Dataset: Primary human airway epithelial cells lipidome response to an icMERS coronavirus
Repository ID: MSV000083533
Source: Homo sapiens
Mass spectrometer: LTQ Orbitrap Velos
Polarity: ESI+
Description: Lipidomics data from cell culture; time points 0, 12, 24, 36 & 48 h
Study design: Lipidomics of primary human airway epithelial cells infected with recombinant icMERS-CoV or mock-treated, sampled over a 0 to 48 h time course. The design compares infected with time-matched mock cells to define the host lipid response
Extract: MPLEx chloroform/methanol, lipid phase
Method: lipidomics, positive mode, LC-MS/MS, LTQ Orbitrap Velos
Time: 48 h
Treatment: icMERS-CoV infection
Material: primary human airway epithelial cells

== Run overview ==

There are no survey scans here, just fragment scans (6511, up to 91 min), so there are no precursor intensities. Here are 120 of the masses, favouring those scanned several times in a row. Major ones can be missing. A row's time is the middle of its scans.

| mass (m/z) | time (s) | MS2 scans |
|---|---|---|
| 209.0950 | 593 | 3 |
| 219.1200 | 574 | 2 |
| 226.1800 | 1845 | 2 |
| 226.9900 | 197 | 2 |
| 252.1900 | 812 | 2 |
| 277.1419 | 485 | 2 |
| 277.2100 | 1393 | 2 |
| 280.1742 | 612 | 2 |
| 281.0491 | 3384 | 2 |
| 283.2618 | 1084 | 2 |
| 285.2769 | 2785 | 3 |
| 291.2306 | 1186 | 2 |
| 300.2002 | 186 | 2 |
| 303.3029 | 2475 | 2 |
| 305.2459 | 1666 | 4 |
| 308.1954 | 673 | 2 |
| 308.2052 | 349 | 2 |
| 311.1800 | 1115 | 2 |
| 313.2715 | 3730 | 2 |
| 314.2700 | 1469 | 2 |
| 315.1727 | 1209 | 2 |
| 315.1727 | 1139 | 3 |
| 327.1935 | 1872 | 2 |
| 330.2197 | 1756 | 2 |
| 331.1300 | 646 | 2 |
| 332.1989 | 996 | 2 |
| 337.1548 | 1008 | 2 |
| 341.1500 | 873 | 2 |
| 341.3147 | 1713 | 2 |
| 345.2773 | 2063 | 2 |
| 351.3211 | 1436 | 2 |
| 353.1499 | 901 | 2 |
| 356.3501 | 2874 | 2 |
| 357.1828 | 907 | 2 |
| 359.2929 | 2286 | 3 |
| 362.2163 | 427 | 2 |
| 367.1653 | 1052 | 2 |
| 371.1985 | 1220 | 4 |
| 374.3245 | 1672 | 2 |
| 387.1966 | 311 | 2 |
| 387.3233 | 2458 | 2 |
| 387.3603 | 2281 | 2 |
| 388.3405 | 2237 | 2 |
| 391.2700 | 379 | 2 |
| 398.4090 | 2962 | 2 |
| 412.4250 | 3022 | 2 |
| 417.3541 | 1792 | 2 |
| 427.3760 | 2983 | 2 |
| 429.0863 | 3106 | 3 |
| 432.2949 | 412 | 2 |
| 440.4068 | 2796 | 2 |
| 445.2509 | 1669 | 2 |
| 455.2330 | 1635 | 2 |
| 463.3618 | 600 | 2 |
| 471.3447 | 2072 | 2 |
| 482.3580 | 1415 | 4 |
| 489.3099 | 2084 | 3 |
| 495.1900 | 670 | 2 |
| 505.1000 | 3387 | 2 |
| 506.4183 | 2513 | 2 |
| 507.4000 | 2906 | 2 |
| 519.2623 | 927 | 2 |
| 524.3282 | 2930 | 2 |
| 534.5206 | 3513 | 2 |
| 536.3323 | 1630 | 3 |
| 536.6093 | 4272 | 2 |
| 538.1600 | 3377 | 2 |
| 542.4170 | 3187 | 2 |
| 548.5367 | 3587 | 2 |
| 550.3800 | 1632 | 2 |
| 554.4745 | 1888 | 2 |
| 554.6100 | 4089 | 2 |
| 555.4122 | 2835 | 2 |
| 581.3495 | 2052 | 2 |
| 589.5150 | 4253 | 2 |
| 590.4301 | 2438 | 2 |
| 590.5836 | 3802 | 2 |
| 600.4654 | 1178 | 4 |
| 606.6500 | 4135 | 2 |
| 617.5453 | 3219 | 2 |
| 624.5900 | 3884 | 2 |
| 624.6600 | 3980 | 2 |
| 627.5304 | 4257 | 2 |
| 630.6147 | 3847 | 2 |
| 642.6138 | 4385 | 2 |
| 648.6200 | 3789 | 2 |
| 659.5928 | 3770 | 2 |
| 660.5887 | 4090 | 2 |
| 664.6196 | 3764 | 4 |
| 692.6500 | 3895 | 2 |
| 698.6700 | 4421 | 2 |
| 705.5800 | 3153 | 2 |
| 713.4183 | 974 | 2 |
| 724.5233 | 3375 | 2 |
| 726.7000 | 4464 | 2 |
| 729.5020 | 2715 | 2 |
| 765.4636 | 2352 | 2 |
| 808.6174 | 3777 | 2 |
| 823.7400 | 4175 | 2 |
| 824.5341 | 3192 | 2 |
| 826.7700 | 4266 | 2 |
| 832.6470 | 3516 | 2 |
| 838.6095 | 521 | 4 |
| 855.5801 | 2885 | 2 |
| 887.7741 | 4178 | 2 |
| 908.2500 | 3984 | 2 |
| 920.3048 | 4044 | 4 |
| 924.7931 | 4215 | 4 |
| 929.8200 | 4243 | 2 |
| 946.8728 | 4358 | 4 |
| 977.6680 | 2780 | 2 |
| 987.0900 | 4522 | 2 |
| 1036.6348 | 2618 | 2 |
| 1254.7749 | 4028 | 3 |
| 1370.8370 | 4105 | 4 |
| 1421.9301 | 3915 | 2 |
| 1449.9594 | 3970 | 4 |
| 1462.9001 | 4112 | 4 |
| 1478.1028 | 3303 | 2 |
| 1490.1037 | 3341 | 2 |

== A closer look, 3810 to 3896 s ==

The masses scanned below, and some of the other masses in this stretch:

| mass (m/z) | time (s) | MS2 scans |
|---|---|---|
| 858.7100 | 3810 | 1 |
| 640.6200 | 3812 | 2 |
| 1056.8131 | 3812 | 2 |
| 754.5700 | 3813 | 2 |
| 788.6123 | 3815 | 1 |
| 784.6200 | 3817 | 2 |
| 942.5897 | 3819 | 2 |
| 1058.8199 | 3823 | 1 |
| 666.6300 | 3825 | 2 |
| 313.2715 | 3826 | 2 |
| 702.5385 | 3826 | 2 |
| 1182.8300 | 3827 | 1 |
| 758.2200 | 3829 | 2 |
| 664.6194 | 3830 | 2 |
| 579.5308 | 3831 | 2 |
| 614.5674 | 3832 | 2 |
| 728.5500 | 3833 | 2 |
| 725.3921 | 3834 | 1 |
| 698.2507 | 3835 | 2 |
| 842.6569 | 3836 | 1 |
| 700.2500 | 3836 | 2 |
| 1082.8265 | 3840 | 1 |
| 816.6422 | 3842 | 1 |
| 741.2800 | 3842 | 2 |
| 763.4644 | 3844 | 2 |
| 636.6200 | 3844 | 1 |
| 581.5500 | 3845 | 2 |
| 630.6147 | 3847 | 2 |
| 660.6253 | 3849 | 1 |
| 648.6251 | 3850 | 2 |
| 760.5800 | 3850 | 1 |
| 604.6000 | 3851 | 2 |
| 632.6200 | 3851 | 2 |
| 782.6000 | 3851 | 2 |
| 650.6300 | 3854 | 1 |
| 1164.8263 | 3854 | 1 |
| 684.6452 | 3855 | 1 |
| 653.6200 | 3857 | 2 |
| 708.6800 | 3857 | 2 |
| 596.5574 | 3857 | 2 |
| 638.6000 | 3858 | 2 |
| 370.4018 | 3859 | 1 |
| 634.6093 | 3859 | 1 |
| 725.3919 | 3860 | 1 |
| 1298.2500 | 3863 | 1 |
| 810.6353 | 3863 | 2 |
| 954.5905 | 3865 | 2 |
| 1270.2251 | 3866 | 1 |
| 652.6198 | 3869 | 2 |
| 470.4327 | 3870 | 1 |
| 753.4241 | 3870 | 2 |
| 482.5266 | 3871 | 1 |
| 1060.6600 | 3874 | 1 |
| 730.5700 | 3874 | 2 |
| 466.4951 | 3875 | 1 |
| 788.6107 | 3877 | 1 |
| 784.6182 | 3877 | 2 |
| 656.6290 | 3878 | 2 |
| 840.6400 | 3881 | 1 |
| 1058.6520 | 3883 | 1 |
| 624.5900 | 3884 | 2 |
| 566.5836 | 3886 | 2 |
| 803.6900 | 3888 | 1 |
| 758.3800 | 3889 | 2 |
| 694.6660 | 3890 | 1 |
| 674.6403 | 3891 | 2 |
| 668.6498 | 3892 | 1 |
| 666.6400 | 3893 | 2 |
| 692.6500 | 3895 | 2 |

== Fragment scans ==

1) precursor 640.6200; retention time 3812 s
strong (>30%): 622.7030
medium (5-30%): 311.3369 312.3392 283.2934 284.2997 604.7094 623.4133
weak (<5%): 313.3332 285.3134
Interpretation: Tentative composition C40H82NO4+. Some main peaks are unassigned, so the spectrum may be mixed.

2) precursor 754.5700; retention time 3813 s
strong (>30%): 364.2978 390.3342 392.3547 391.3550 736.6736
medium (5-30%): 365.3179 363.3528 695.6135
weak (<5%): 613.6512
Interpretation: Tentative composition C43H81NO7P+. (p = 0.77).
Fragment ions: 364.2978 C26H38N+; 390.3342 C25H44NO2+; 391.3550 C26H47O2+

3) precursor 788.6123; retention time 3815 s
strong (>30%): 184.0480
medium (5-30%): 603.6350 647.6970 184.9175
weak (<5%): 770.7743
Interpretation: Tentative composition C44H87NO8P+. (p = 0.74) Class: Glycerophospholipids.

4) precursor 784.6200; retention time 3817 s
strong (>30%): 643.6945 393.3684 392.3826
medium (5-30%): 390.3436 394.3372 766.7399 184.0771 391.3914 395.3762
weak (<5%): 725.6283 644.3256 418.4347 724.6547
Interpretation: The ion is C45H87NO7P+. This scan alone may not settle the call. Some main peaks are unassigned, so the spectrum may be mixed.

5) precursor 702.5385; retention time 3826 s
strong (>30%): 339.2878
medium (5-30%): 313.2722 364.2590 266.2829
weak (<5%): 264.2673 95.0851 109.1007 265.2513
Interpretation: C39H77NO7P+; most likely C39H76NO7P as [M+H]+. No structure assigned. (p = 0.99). Class: Glycerophospholipids.
Fragment ions: 266.2829 C18H36N+; 313.2722 C19H37O3+; 339.2878 C21H39O3+; 364.2590 C18H39NO4P+

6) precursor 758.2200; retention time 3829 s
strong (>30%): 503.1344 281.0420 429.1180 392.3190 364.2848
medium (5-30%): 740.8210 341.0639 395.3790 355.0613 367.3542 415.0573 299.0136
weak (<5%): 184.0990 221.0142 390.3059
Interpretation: Reads as siloxane background ion. This scan alone may not settle the call. (p = 0.93)

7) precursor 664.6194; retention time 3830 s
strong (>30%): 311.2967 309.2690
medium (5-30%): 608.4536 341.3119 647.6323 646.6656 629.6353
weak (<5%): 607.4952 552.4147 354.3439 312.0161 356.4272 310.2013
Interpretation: The ion is C42H82NO4+. This scan alone may not settle the call.

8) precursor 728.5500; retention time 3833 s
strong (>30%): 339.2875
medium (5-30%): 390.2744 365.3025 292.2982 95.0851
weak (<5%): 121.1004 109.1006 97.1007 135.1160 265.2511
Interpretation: C41H79NO7P+; most likely C41H78NO7P as [M+H]+. No structure assigned. (p = 0.97). Class: Glycerophospholipids.
Fragment ions: 95.0851 C7H11+; 97.1007 C7H13+; 109.1006 C8H13+; 121.1004 C9H13+; 135.1160 C10H15+; 292.2982 C20H38N+; 339.2875 C21H39O3+; 365.3025 C23H41O3+; 390.2744 C20H41NO4P+

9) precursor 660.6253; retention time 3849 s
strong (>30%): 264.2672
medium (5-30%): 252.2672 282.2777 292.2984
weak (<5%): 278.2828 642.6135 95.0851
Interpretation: [M+H]+ of Cer 18:1;O2/25:2, C43H81NO3 (rule-based lipid annotation). Double-bond positions are not determined.
Fragment ions: 252.2672 C17H34N+; 264.2672 C18H34N+; 278.2828 C19H36N+; 282.2777 C18H36NO+; 292.2984 C20H38N+; 642.6135 C43H80NO2+

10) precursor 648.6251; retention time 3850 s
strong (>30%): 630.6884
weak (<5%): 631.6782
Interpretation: The ion is C42H82NO3+. This scan alone may not settle the call. Some main peaks are unassigned, so the spectrum may be mixed.

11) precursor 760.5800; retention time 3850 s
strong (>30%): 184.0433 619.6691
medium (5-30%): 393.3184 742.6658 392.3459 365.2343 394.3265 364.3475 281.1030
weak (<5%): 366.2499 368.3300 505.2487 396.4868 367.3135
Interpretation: Tentative composition C42H83NO8P+.

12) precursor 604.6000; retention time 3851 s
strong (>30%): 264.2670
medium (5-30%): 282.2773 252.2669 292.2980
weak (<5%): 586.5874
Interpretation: Lipid: Cer 18:1;O2/22:0 (C40H79NO3, [M+H-H2O]+). Double-bond positions are not determined.
Fragment ions: 252.2669 C17H34N+; 264.2670 C18H34N+; 282.2773 C18H36NO+; 292.2980 C20H38N+

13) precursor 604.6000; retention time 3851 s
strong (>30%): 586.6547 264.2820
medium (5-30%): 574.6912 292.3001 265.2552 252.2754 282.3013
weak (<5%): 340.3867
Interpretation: The ion is C40H78NO2+. This scan alone may not settle the call. Some main peaks are unassigned, so the spectrum may be mixed.

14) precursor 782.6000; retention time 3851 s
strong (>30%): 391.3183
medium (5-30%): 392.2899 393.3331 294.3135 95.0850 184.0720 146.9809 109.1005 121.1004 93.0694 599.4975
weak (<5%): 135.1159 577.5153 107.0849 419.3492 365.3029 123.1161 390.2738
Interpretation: The ion is C45H85NO7P+. (p = 0.97). Class: Glycerophospholipids.
Fragment ions: 93.0694 C7H9+; 95.0850 C7H11+; 107.0849 C8H11+; 109.1005 C8H13+; 121.1004 C9H13+; 135.1159 C10H15+; 184.0720 C5H15NO4P+; 294.3135 C20H40N+; 391.3183 C25H43O3+; 392.2899 C20H43NO4P+; 393.3331 C25H45O3+; 419.3492 C27H47O3+; 577.5153 C37H69O4+; 599.4975 C39H67O4+

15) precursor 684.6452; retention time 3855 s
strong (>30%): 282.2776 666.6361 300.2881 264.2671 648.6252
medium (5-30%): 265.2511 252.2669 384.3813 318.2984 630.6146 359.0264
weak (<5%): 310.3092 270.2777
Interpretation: C42H86NO5+; most likely C42H85NO5 as [M+H]+. No structure assigned. (p = 0.99).
Fragment ions: 252.2669 C17H34N+; 264.2671 C18H34N+; 265.2511 C18H33O+; 282.2776 C18H36NO+; 300.2881 C18H38NO2+; 318.2984 C18H40NO3+; 384.3813 C24H50NO2+; 630.6146 C42H80NO2+; 648.6252 C42H82NO3+; 666.6361 C42H84NO4+

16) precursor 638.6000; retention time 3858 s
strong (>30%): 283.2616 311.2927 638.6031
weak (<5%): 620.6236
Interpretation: Tentative composition C40H80NO4+. (p = 0.85).
Fragment ions: 283.2616 C18H35O2+; 311.2927 C20H39O2+; 638.6031 C40H80NO4+ (precursor)

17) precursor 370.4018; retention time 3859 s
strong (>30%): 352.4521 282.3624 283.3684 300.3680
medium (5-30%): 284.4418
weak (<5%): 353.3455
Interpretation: Tentative composition C24H52NO+. This scan alone may not settle the call.

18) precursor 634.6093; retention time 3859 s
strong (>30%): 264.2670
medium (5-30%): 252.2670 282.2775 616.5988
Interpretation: [M+H]+ of Cer 18:1;O2/23:1, C41H79NO3 (rule-based lipid annotation). Double-bond positions are not determined.
Fragment ions: 252.2670 C17H34N+; 264.2670 C18H34N+; 282.2775 C18H36NO+; 616.5988 C41H78NO2+

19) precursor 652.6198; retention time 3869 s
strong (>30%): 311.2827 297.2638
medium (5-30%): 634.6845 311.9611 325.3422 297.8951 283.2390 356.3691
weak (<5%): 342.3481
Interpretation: Tentative composition C41H82NO4+. This scan alone may not settle the call.

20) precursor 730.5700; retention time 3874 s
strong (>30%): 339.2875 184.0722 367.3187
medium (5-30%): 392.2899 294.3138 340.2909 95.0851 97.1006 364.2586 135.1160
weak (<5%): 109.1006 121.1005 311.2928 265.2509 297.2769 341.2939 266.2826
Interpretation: The ion is C41H81NO7P+. (p = 0.99). Class: Glycerophospholipids.
Fragment ions: 95.0851 C7H11+; 97.1006 C7H13+; 109.1006 C8H13+; 121.1005 C9H13+; 135.1160 C10H15+; 184.0722 C5H15NO4P+; 265.2509 C18H33O+; 294.3138 C20H40N+; 297.2769 C19H37O2+; 311.2928 C20H39O2+; 339.2875 C21H39O3+; 364.2586 C18H39NO4P+; 367.3187 C23H43O3+; 392.2899 C20H43NO4P+

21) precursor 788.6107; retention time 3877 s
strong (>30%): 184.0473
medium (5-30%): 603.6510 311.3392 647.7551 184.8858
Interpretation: Tentative composition C44H87NO8P+. Some main peaks are unassigned, so the spectrum may be mixed.

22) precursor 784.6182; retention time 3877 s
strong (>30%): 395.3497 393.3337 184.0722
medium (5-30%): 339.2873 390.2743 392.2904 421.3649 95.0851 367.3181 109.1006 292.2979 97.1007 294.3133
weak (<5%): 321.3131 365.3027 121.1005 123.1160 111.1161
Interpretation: The ion is C45H87NO7P+. (p = 0.97). Class: Glycerophospholipids.
Fragment ions: 95.0851 C7H11+; 97.1007 C7H13+; 109.1006 C8H13+; 184.0722 C5H15NO4P+; 292.2979 C20H38N+; 294.3133 C20H40N+; 321.3131 C22H41O+; 339.2873 C21H39O3+; 365.3027 C23H41O3+; 367.3181 C23H43O3+; 390.2743 C20H41NO4P+; 393.3337 C25H45O3+; 395.3497 C25H47O3+; 421.3649 C27H49O3+

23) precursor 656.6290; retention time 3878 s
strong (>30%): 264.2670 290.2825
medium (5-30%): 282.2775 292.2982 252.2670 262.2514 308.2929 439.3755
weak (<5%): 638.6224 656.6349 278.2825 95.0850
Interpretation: ceramide; Cer 44:3;O2; C44H83NO3; [M+H-H2O]+.
Fragment ions: 252.2670 C17H34N+; 262.2514 C18H32N+; 264.2670 C18H34N+; 282.2775 C18H36NO+; 290.2825 C20H36N+; 292.2982 C20H38N+; 308.2929 C20H38NO+; 638.6224 C44H80NO+; 656.6349 C44H82NO2+ (precursor)

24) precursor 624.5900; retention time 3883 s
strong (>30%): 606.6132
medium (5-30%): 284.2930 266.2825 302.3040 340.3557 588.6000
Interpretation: The ion is C39H78NO4+.

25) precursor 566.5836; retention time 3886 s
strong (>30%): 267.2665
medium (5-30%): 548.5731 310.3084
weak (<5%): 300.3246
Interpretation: C37H76NO2+; most likely C37H75NO2 as [M+H]+. No structure assigned. (p = 0.91).
Fragment ions: 267.2665 C18H35O+; 300.3246 C19H42NO+; 310.3084 C20H40NO+; 548.5731 C37H74NO+

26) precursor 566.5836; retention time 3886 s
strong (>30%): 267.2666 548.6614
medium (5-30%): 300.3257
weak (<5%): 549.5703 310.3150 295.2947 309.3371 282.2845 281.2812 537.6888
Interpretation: C37H76NO2+; most likely C37H75NO2 as [M+H]+. No structure assigned. This scan alone may not settle the call. (p = 0.85).
Fragment ions: 267.2666 C18H35O+; 300.3257 C19H42NO+

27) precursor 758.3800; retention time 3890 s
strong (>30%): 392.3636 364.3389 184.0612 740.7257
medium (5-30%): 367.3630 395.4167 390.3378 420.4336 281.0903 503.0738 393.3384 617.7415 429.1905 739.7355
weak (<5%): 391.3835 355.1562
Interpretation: Level 4: C41H49F2N7O5 | [M+H]+.

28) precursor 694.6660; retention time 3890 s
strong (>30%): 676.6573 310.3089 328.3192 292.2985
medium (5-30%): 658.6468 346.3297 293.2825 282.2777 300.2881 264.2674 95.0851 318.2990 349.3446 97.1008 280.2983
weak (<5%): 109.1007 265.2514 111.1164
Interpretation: C44H88NO4+; most likely C44H87NO4 as [M+H]+. No structure assigned. (p = 0.96). Class: Sphingolipids.
Fragment ions: 95.0851 C7H11+; 97.1008 C7H13+; 109.1007 C8H13+; 264.2674 C18H34N+; 265.2514 C18H33O+; 280.2983 C19H38N+; 282.2777 C18H36NO+; 292.2985 C20H38N+; 293.2825 C20H37O+; 300.2881 C18H38NO2+; 310.3089 C20H40NO+; 318.2990 C18H40NO3+; 328.3192 C20H42NO2+; 346.3297 C20H44NO3+; 349.3446 C24H45O+; 658.6468 C44H84NO2+; 676.6573 C44H86NO3+

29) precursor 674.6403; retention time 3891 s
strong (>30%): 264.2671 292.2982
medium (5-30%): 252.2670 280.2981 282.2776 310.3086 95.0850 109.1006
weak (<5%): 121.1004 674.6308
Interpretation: ceramide; Cer 44:3;O2; C44H83NO3; [M+H]+. Only the total of carbons and double bonds is known.
Fragment ions: 95.0850 C7H11+; 109.1006 C8H13+; 121.1004 C9H13+; 252.2670 C17H34N+; 264.2671 C18H34N+; 280.2981 C19H38N+; 282.2776 C18H36NO+; 292.2982 C20H38N+; 310.3086 C20H40NO+

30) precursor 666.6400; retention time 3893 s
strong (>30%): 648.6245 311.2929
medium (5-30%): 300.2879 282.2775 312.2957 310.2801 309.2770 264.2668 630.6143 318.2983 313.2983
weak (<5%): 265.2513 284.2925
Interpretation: C42H84NO4+; most likely C42H83NO4 as [M+H]+. No structure assigned. (p = 0.95). Class: Sphingolipids.
Fragment ions: 264.2668 C18H34N+; 265.2513 C18H33O+; 282.2775 C18H36NO+; 300.2879 C18H38NO2+; 309.2770 C20H37O2+; 311.2929 C20H39O2+; 318.2983 C18H40NO3+; 630.6143 C42H80NO2+; 648.6245 C42H82NO3+

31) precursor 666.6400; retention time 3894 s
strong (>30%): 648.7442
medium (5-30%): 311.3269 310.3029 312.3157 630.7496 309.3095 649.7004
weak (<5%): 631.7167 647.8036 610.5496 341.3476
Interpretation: Tentative composition C42H84NO4+. This scan alone may not settle the call. Some main peaks are unassigned, so the spectrum may be mixed.

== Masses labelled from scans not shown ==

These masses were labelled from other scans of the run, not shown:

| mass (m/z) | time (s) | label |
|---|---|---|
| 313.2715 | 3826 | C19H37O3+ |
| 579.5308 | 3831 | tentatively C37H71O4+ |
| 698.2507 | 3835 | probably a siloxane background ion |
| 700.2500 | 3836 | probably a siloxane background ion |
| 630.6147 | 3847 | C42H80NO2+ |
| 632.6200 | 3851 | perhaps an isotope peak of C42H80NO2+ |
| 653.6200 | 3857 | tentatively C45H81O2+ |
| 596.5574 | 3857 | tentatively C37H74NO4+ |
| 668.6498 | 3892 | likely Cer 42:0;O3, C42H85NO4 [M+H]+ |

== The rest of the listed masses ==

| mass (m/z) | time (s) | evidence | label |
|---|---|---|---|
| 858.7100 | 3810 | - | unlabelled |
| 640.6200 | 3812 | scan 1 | tentatively C40H82NO4+ (the spectrum may be mixed) |
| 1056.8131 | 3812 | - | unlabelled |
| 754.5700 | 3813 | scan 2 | tentatively C43H81NO7P+ |
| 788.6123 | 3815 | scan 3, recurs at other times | tentatively C44H87NO8P+ (perhaps background, or a peak's tail) |
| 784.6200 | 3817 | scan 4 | probably C45H87NO7P+ (the spectrum may be mixed) |
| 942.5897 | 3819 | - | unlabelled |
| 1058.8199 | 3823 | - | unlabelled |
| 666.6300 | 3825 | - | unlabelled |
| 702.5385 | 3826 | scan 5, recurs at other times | probably C39H76NO7P [M+H]+ (perhaps background, or a peak's tail) |
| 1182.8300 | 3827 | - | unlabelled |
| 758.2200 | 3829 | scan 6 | probably a siloxane background ion |
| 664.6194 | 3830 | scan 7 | probably C42H82NO4+ |
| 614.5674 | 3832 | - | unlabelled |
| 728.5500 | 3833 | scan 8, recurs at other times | probably C41H78NO7P [M+H]+ (perhaps background, or a peak's tail) |
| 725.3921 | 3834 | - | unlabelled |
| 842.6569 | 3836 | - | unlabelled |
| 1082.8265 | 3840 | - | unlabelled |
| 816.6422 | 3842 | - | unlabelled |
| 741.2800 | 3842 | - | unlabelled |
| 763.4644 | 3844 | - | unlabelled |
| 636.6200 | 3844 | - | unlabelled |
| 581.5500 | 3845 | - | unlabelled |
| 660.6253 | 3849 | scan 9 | Cer 18:1;O2/25:2, C43H81NO3 [M+H]+ |
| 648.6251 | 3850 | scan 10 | probably C42H82NO3+ (the spectrum may be mixed) |
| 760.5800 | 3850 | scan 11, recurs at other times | tentatively C42H83NO8P+ (perhaps background, or a peak's tail) |
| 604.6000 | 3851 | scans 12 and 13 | Cer 18:1;O2/22:0, C40H79NO3 [M+H-H2O]+ |
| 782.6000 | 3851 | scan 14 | C45H85NO7P+ |
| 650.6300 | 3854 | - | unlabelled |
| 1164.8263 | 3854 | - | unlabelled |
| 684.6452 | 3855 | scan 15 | probably C42H85NO5 [M+H]+ |
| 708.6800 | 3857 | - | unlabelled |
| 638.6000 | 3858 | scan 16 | tentatively C40H80NO4+ |
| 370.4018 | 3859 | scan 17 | tentatively C24H52NO+ |
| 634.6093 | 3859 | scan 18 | Cer 18:1;O2/23:1, C41H79NO3 [M+H]+ |
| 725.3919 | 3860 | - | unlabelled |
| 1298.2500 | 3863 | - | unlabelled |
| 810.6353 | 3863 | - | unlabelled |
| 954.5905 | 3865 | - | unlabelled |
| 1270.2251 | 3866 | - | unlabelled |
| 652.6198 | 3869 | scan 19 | tentatively C41H82NO4+ |
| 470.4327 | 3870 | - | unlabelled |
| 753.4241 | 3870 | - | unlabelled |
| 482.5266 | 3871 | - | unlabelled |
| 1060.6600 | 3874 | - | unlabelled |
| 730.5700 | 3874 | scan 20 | C41H81NO7P+ |
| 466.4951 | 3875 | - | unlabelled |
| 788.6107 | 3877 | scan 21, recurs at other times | tentatively C44H87NO8P+ (the spectrum may be mixed) (perhaps background, or a peak's tail) |
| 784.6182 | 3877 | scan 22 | C45H87NO7P+ |
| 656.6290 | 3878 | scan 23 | Cer 44:3;O2, C44H83NO3 [M+H-H2O]+ |
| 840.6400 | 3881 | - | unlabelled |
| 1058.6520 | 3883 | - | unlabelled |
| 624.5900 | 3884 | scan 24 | probably C39H78NO4+ |
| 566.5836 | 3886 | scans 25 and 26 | probably C37H75NO2 [M+H]+ |
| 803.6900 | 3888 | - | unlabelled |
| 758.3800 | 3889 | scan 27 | probably C41H49F2N7O5 [M+H]+ |
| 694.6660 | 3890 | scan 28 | probably C44H87NO4 [M+H]+ |
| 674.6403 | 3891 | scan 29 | Cer 44:3;O2, C44H83NO3 [M+H]+ |
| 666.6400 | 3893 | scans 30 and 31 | probably C42H83NO4 [M+H]+ |
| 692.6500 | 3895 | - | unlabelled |